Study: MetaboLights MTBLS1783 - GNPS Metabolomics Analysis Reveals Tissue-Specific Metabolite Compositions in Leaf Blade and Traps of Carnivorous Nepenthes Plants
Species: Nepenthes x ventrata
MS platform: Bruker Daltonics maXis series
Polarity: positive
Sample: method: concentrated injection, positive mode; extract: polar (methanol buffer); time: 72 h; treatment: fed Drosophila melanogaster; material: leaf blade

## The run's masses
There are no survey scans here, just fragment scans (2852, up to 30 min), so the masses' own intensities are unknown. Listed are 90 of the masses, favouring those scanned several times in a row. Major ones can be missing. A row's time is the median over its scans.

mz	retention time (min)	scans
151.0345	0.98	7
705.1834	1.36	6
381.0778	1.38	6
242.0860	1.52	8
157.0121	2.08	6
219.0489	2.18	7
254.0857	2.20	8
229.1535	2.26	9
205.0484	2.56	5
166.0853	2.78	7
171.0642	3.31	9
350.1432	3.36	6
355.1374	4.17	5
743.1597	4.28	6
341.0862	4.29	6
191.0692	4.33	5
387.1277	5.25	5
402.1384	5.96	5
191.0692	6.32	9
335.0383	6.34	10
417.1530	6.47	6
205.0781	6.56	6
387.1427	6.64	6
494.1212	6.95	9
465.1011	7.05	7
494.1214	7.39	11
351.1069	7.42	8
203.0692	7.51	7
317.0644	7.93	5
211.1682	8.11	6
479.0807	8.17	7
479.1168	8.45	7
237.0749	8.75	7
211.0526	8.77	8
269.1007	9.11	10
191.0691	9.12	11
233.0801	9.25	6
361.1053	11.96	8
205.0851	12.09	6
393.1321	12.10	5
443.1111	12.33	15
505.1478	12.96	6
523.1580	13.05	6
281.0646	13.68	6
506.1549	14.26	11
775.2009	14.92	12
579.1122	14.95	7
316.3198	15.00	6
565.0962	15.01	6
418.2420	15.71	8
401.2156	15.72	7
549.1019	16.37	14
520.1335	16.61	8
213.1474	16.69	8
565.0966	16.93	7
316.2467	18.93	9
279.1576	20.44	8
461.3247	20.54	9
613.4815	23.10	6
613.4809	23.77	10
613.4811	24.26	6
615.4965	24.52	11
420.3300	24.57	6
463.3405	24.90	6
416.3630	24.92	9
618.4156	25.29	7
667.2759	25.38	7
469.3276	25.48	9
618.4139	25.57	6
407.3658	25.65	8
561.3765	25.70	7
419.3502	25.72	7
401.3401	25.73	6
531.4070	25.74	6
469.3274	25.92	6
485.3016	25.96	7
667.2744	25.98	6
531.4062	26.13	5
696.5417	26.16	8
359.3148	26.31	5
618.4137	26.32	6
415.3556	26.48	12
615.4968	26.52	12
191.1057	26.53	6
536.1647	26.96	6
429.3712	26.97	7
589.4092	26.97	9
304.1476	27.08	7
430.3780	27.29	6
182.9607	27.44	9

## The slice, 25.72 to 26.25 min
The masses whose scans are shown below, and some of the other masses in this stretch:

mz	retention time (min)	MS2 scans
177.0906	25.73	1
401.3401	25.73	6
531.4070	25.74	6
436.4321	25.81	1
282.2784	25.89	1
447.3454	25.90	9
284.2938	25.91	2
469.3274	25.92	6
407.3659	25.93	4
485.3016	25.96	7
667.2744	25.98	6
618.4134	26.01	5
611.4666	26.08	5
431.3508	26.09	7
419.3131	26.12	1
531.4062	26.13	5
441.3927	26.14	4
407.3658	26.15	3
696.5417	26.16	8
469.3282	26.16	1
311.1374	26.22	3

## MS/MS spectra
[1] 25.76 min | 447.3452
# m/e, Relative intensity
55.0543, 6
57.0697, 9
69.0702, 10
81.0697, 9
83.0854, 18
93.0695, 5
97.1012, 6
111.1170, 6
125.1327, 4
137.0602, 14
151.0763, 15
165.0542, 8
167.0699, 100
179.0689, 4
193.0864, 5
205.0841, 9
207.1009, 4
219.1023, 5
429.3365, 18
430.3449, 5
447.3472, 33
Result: Composition C28H47O4+; not identified further.
Fragment ions:
- 55.0543 C4H7+
- 57.0697 C4H9+
- 69.0702 C5H9+
- 81.0697 C6H9+
- 83.0854 C6H11+
- 93.0695 C7H9+
- 97.1012 C7H13+
- 111.1170 C8H15+
- 125.1327 C9H17+
- 137.0602 C8H9O2+
- 165.0542 C9H9O3+
- 167.0699 C9H11O3+
- 179.0689 C10H11O3+
- 193.0864 C11H13O3+
- 207.1009 C12H15O3+
- 219.1023 C13H15O3+
- 429.3365 C28H45O3+
- 447.3472 precursor

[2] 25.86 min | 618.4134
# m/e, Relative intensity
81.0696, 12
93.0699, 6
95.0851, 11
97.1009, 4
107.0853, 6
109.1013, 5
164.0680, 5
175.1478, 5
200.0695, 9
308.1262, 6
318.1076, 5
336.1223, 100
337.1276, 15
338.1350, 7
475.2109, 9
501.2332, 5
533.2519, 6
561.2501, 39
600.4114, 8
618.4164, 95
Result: Low-mass fragments fit 107.0853 C8H11+, 95.0851 C7H11+, 93.0699 C7H9+, 81.0696 C6H9+.

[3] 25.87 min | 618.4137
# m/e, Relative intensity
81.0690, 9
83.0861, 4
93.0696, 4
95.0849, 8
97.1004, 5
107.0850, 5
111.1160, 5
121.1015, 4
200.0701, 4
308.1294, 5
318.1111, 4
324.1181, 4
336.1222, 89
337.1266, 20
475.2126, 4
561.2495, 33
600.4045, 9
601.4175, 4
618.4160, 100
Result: Precursor loses H2O to 600.4045. Low-mass fragments fit 111.1160 C8H15+, 107.0850 C8H11+, 97.1004 C7H13+, 95.0849 C7H11+, 81.0690 C6H9+.

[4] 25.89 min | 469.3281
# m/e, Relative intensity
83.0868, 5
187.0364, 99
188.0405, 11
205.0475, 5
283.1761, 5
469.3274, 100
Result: Ion formula probably C28H46NaO4+. Another ion of the same compound would help confirm this.
Fragment ions:
- 187.0364 C9H8NaO3+
- 205.0475 C9H10NaO4+
- 469.3274 precursor

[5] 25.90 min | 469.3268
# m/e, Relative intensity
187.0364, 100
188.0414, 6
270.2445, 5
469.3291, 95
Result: Ion formula probably C28H46NaO4+. Another ion of the same compound would help confirm this.
Fragment ions:
- 187.0364 C9H8NaO3+
- 469.3291 precursor

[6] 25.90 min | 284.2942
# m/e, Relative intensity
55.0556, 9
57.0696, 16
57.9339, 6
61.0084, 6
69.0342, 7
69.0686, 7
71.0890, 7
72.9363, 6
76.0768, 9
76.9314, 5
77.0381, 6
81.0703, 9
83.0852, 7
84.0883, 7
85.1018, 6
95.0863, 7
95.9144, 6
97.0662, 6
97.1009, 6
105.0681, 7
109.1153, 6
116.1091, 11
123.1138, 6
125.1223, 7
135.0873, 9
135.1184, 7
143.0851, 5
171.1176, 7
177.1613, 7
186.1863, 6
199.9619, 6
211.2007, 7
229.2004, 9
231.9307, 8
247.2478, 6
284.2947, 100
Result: Ion formula probably C18H38NO+.

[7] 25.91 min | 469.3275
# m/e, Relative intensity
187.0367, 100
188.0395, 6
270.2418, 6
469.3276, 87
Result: Ion formula probably C28H46NaO4+. Another ion of the same compound would help confirm this.
Fragment ions:
- 187.0367 C9H8NaO3+
- 469.3276 precursor

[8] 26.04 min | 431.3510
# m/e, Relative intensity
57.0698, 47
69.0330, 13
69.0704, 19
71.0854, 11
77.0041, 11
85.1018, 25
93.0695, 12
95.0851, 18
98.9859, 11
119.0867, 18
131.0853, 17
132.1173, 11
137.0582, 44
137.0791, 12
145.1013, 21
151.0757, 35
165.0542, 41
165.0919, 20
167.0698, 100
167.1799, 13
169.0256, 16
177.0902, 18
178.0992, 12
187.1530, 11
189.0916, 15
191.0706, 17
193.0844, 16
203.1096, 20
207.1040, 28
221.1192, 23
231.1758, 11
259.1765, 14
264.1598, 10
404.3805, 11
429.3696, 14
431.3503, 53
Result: Ion formula probably C28H47O3+.
Fragment ions:
- 57.0698 C4H9+
- 69.0330 C4H5O+
- 69.0704 C5H9+
- 71.0854 C5H11+
- 85.1018 C6H13+
- 93.0695 C7H9+
- 95.0851 C7H11+
- 131.0853 C10H11+
- 145.1013 C11H13+
- 151.0757 C9H11O2+
- 165.0542 C9H9O3+
- 167.0698 C9H11O3+
- 167.1799 C12H23+
- 177.0902 C11H13O2+
- 178.0992 C11H14O2+•
- 189.0916 C12H13O2+
- 191.0706 C11H11O3+
- 193.0844 C11H13O3+
- 431.3503 precursor

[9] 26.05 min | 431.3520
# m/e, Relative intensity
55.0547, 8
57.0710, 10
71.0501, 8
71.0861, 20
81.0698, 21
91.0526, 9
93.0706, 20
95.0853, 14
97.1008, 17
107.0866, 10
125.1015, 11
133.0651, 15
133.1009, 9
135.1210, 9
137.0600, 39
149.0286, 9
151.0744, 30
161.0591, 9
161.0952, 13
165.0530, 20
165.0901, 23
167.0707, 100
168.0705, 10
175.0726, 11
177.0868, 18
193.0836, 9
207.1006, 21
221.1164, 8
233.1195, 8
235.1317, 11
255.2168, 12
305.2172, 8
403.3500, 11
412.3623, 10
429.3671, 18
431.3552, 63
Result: Low-mass fragments fit 133.1009 C10H13+, 97.1008 C7H13+, 95.0853 C7H11+, 93.0706 C7H9+, 81.0698 C6H9+, 71.0861 C5H11+, 55.0547 C4H7+. Ranked ion formulas (unconfirmed): C28H47O3+, score 0.43.

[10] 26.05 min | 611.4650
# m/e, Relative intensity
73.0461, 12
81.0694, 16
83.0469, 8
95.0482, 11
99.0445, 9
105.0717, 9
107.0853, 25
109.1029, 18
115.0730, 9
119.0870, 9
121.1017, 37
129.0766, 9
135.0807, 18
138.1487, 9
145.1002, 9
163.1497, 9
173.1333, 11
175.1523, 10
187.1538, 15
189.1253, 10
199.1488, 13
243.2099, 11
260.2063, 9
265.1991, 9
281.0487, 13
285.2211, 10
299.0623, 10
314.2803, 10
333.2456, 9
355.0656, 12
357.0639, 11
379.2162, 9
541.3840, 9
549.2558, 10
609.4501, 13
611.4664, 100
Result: Low-mass fragments fit 145.1002 C11H13+, 135.0807 C9H11O+, 121.1017 C9H13+, 107.0853 C8H11+, 99.0445 C5H7O2+, 81.0694 C6H9+.

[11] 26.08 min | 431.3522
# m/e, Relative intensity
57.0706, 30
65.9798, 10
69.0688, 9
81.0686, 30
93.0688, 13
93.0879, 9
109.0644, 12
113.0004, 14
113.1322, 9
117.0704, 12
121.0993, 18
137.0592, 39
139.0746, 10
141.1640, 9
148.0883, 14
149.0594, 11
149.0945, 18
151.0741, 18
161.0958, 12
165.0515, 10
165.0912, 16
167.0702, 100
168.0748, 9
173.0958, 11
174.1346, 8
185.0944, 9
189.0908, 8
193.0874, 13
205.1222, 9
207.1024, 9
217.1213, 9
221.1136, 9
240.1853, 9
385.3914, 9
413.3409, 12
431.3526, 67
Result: Composition C28H47O3+; not identified further. This scan alone may not settle the call.
Fragment ions:
- 57.0706 C4H9+
- 69.0688 C5H9+
- 93.0688 C7H9+
- 109.0644 C7H9O+
- 113.1322 C8H17+
- 117.0704 C9H9+
- 137.0592 C8H9O2+
- 139.0746 C8H11O2+
- 141.1640 C10H21+
- 148.0883 C10H12O+•
- 149.0594 C9H9O2+
- 151.0741 C9H11O2+
- 161.0958 C11H13O+
- 165.0912 C10H13O2+
- 167.0702 C9H11O3+
- 173.0958 C12H13O+
- 189.0908 C12H13O2+
- 205.1222 C13H17O2+
- 207.1024 C12H15O3+
- 217.1213 C14H17O2+
- 413.3409 C28H45O2+
- 431.3526 precursor

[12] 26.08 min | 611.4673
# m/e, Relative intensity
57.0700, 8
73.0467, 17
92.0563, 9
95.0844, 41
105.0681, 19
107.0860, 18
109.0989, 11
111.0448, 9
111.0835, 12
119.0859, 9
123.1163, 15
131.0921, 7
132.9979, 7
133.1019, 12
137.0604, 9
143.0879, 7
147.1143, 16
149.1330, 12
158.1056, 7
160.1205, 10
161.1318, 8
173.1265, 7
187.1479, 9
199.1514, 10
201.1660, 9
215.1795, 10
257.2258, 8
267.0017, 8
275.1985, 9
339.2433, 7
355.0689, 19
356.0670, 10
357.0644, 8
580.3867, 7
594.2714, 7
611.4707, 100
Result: Low-mass fragments fit 161.1318 C12H17+, 149.1330 C11H17+, 137.0604 C8H9O2+, 133.1019 C10H13+, 123.1163 C9H15+, 119.0859 C9H11+, 111.0448 C6H7O2+, 107.0860 C8H11+, 57.0700 C4H9+.

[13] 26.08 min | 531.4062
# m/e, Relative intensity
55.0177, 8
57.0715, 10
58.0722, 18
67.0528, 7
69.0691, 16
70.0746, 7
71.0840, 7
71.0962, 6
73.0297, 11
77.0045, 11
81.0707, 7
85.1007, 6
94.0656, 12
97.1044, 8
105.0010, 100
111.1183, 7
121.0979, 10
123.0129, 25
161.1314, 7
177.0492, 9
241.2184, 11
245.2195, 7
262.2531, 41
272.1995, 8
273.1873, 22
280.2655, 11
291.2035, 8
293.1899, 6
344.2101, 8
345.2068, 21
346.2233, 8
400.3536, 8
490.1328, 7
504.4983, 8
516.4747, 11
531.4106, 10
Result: C30H59O5S+; most likely C30H58O5S as [M+H]+. No structure assigned. Class: Carboxylic acids and derivatives.
Candidates for C30H58O5S [M+H]+, with the chance of each:
- Didodecyl 3,3'-sulphinylbispropionate, CCCCCCCCCCCCOC(=O)CC[S+]([O-])CCC(=O)OCCCCCCCCCCCC: 0.20
- CCCCCCCCCCCCOC(=O)CCSCCC(=O)OCCCCCCC(O)CCCCC: 0.13
- other: 0.67
Fragment ions:
- 55.0177 C3H3O+
- 69.0691 C5H9+
- 77.0045 C2H5OS+
- 81.0707 C6H9+
- 85.1007 C6H13+
- 105.0010 C3H5O2S+
- 161.1314 C12H17+
- 273.1873 C15H29O2S+
- 345.2068 C18H33O4S+
- 531.4106 precursor

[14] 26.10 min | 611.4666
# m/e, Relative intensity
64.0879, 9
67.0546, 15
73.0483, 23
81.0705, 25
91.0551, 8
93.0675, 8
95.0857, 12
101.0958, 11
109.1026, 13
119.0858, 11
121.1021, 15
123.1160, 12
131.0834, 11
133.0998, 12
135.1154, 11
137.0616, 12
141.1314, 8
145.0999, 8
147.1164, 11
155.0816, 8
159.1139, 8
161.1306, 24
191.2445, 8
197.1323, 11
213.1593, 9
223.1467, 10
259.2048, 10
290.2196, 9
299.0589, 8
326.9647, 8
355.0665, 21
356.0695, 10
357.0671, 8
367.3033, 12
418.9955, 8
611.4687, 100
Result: Composition C39H63O5+; not identified further. This scan alone may not settle the call.

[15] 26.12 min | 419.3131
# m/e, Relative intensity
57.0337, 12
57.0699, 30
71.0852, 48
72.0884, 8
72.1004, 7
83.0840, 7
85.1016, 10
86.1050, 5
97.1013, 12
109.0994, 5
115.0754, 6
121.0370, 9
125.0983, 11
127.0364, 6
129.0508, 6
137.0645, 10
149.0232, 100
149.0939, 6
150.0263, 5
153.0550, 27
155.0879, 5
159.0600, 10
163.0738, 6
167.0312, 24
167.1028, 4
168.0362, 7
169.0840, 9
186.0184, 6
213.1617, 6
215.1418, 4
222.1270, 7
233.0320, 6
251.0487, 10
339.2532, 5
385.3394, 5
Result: Composition C26H43O4+; not identified further.
Candidates for C26H42O4 [M+H]+, with the chance of each:
- bis(4,6-dimethylheptyl) benzene-1,2-dicarboxylate, CC(C)CC(C)CCCOC(=O)c1ccccc1C(=O)OCCCC(C)CC(C)C: 0.10
- Diisononyl phthalate, CC(C)CCCCCCOC(=O)c1ccccc1C(=O)OCCCCCCC(C)C: 0.06
- bis(2,6-dimethylheptyl) benzene-1,2-dicarboxylate, CC(C)CCCC(C)COC(=O)c1ccccc1C(=O)OCC(C)CCCC(C)C: 0.05
- bis(5-ethylheptyl) benzene-1,2-dicarboxylate, CCC(CC)CCCCOC(=O)c1ccccc1C(=O)OCCCCC(CC)CC: 0.04
- CCCCC(C)CCCOC(=O)c1ccccc1C(=O)OCCCCCCC(C)C: 0.03
- other: 0.72
Fragment ions:
- 57.0337 C3H5O+
- 57.0699 C4H9+
- 71.0852 C5H11+
- 85.1016 C6H13+
- 97.1013 C7H13+
- 115.0754 C6H11O2+
- 149.0232 C8H5O3+
- 153.0550 C8H9O3+
- 215.1418 C15H19O+
- 339.2532 C20H35O4+

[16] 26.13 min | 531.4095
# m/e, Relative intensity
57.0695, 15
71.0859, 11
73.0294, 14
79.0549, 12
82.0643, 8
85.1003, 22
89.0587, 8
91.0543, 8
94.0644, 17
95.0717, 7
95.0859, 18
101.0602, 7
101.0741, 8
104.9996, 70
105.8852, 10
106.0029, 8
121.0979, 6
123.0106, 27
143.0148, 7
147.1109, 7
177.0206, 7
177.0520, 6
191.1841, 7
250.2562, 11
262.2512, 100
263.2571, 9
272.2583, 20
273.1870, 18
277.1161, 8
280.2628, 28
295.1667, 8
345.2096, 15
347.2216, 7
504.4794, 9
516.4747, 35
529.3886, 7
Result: Low-mass fragments fit 101.0602 C5H9O2+, 95.0859 C7H11+, 94.0644 C6H8N+, 91.0543 C7H7+, 89.0587 C4H9O2+, 85.1003 C6H13+, 82.0643 C5H8N+, 79.0549 C6H7+, 71.0859 C5H11+, 57.0695 C4H9+.

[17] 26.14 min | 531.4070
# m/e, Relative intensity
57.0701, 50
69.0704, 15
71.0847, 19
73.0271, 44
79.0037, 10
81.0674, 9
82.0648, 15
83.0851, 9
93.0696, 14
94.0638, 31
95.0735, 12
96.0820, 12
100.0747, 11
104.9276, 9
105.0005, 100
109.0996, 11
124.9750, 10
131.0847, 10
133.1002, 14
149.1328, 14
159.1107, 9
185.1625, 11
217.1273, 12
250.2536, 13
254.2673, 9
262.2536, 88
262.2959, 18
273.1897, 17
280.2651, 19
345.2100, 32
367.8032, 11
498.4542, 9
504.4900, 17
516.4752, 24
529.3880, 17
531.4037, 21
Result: Composition C30H59O5S+; not identified further. This scan alone may not settle the call.

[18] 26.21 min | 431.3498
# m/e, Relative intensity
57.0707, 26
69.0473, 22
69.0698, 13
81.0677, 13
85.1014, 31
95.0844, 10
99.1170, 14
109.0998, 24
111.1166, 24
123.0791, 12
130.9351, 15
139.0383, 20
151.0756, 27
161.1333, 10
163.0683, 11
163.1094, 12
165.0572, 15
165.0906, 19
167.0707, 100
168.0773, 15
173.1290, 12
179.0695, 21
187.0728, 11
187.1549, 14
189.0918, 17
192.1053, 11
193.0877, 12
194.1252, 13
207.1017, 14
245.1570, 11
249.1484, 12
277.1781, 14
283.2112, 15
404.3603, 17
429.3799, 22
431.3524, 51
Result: Ion formula probably C28H47O3+.
Fragment ions:
- 57.0707 C4H9+
- 69.0698 C5H9+
- 85.1014 C6H13+
- 95.0844 C7H11+
- 99.1170 C7H15+
- 111.1166 C8H15+
- 139.0383 C7H7O3+
- 151.0756 C9H11O2+
- 165.0906 C10H13O2+
- 167.0707 C9H11O3+
- 168.0773 C9H12O3+•
- 179.0695 C10H11O3+
- 189.0918 C12H13O2+
- 207.1017 C12H15O3+
- 249.1484 C15H21O3+
- 277.1781 C17H25O3+
- 431.3524 precursor

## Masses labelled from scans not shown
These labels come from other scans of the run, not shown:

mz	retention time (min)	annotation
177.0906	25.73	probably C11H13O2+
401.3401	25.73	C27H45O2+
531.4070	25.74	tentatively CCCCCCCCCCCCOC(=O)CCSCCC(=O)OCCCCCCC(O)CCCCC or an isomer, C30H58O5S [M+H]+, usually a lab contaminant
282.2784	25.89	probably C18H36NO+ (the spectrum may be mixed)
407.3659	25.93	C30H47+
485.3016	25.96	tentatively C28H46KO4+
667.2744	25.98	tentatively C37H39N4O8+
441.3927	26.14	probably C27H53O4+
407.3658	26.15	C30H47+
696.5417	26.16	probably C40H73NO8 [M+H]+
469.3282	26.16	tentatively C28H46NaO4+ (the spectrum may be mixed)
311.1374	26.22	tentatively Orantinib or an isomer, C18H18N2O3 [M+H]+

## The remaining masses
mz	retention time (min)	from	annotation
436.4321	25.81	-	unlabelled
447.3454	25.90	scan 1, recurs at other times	C28H47O4+ (perhaps background, or a peak's tail)
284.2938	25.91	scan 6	tentatively C18H38NO+
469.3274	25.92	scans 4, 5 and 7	tentatively C28H46NaO4+
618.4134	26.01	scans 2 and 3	unlabelled
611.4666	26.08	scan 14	probably C39H63O5+
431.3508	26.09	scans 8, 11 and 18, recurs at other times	tentatively C28H47O3+ (perhaps background, or a peak's tail)
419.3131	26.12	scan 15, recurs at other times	C26H43O4+ (perhaps background, or a peak's tail)
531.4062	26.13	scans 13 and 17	probably C30H58O5S [M+H]+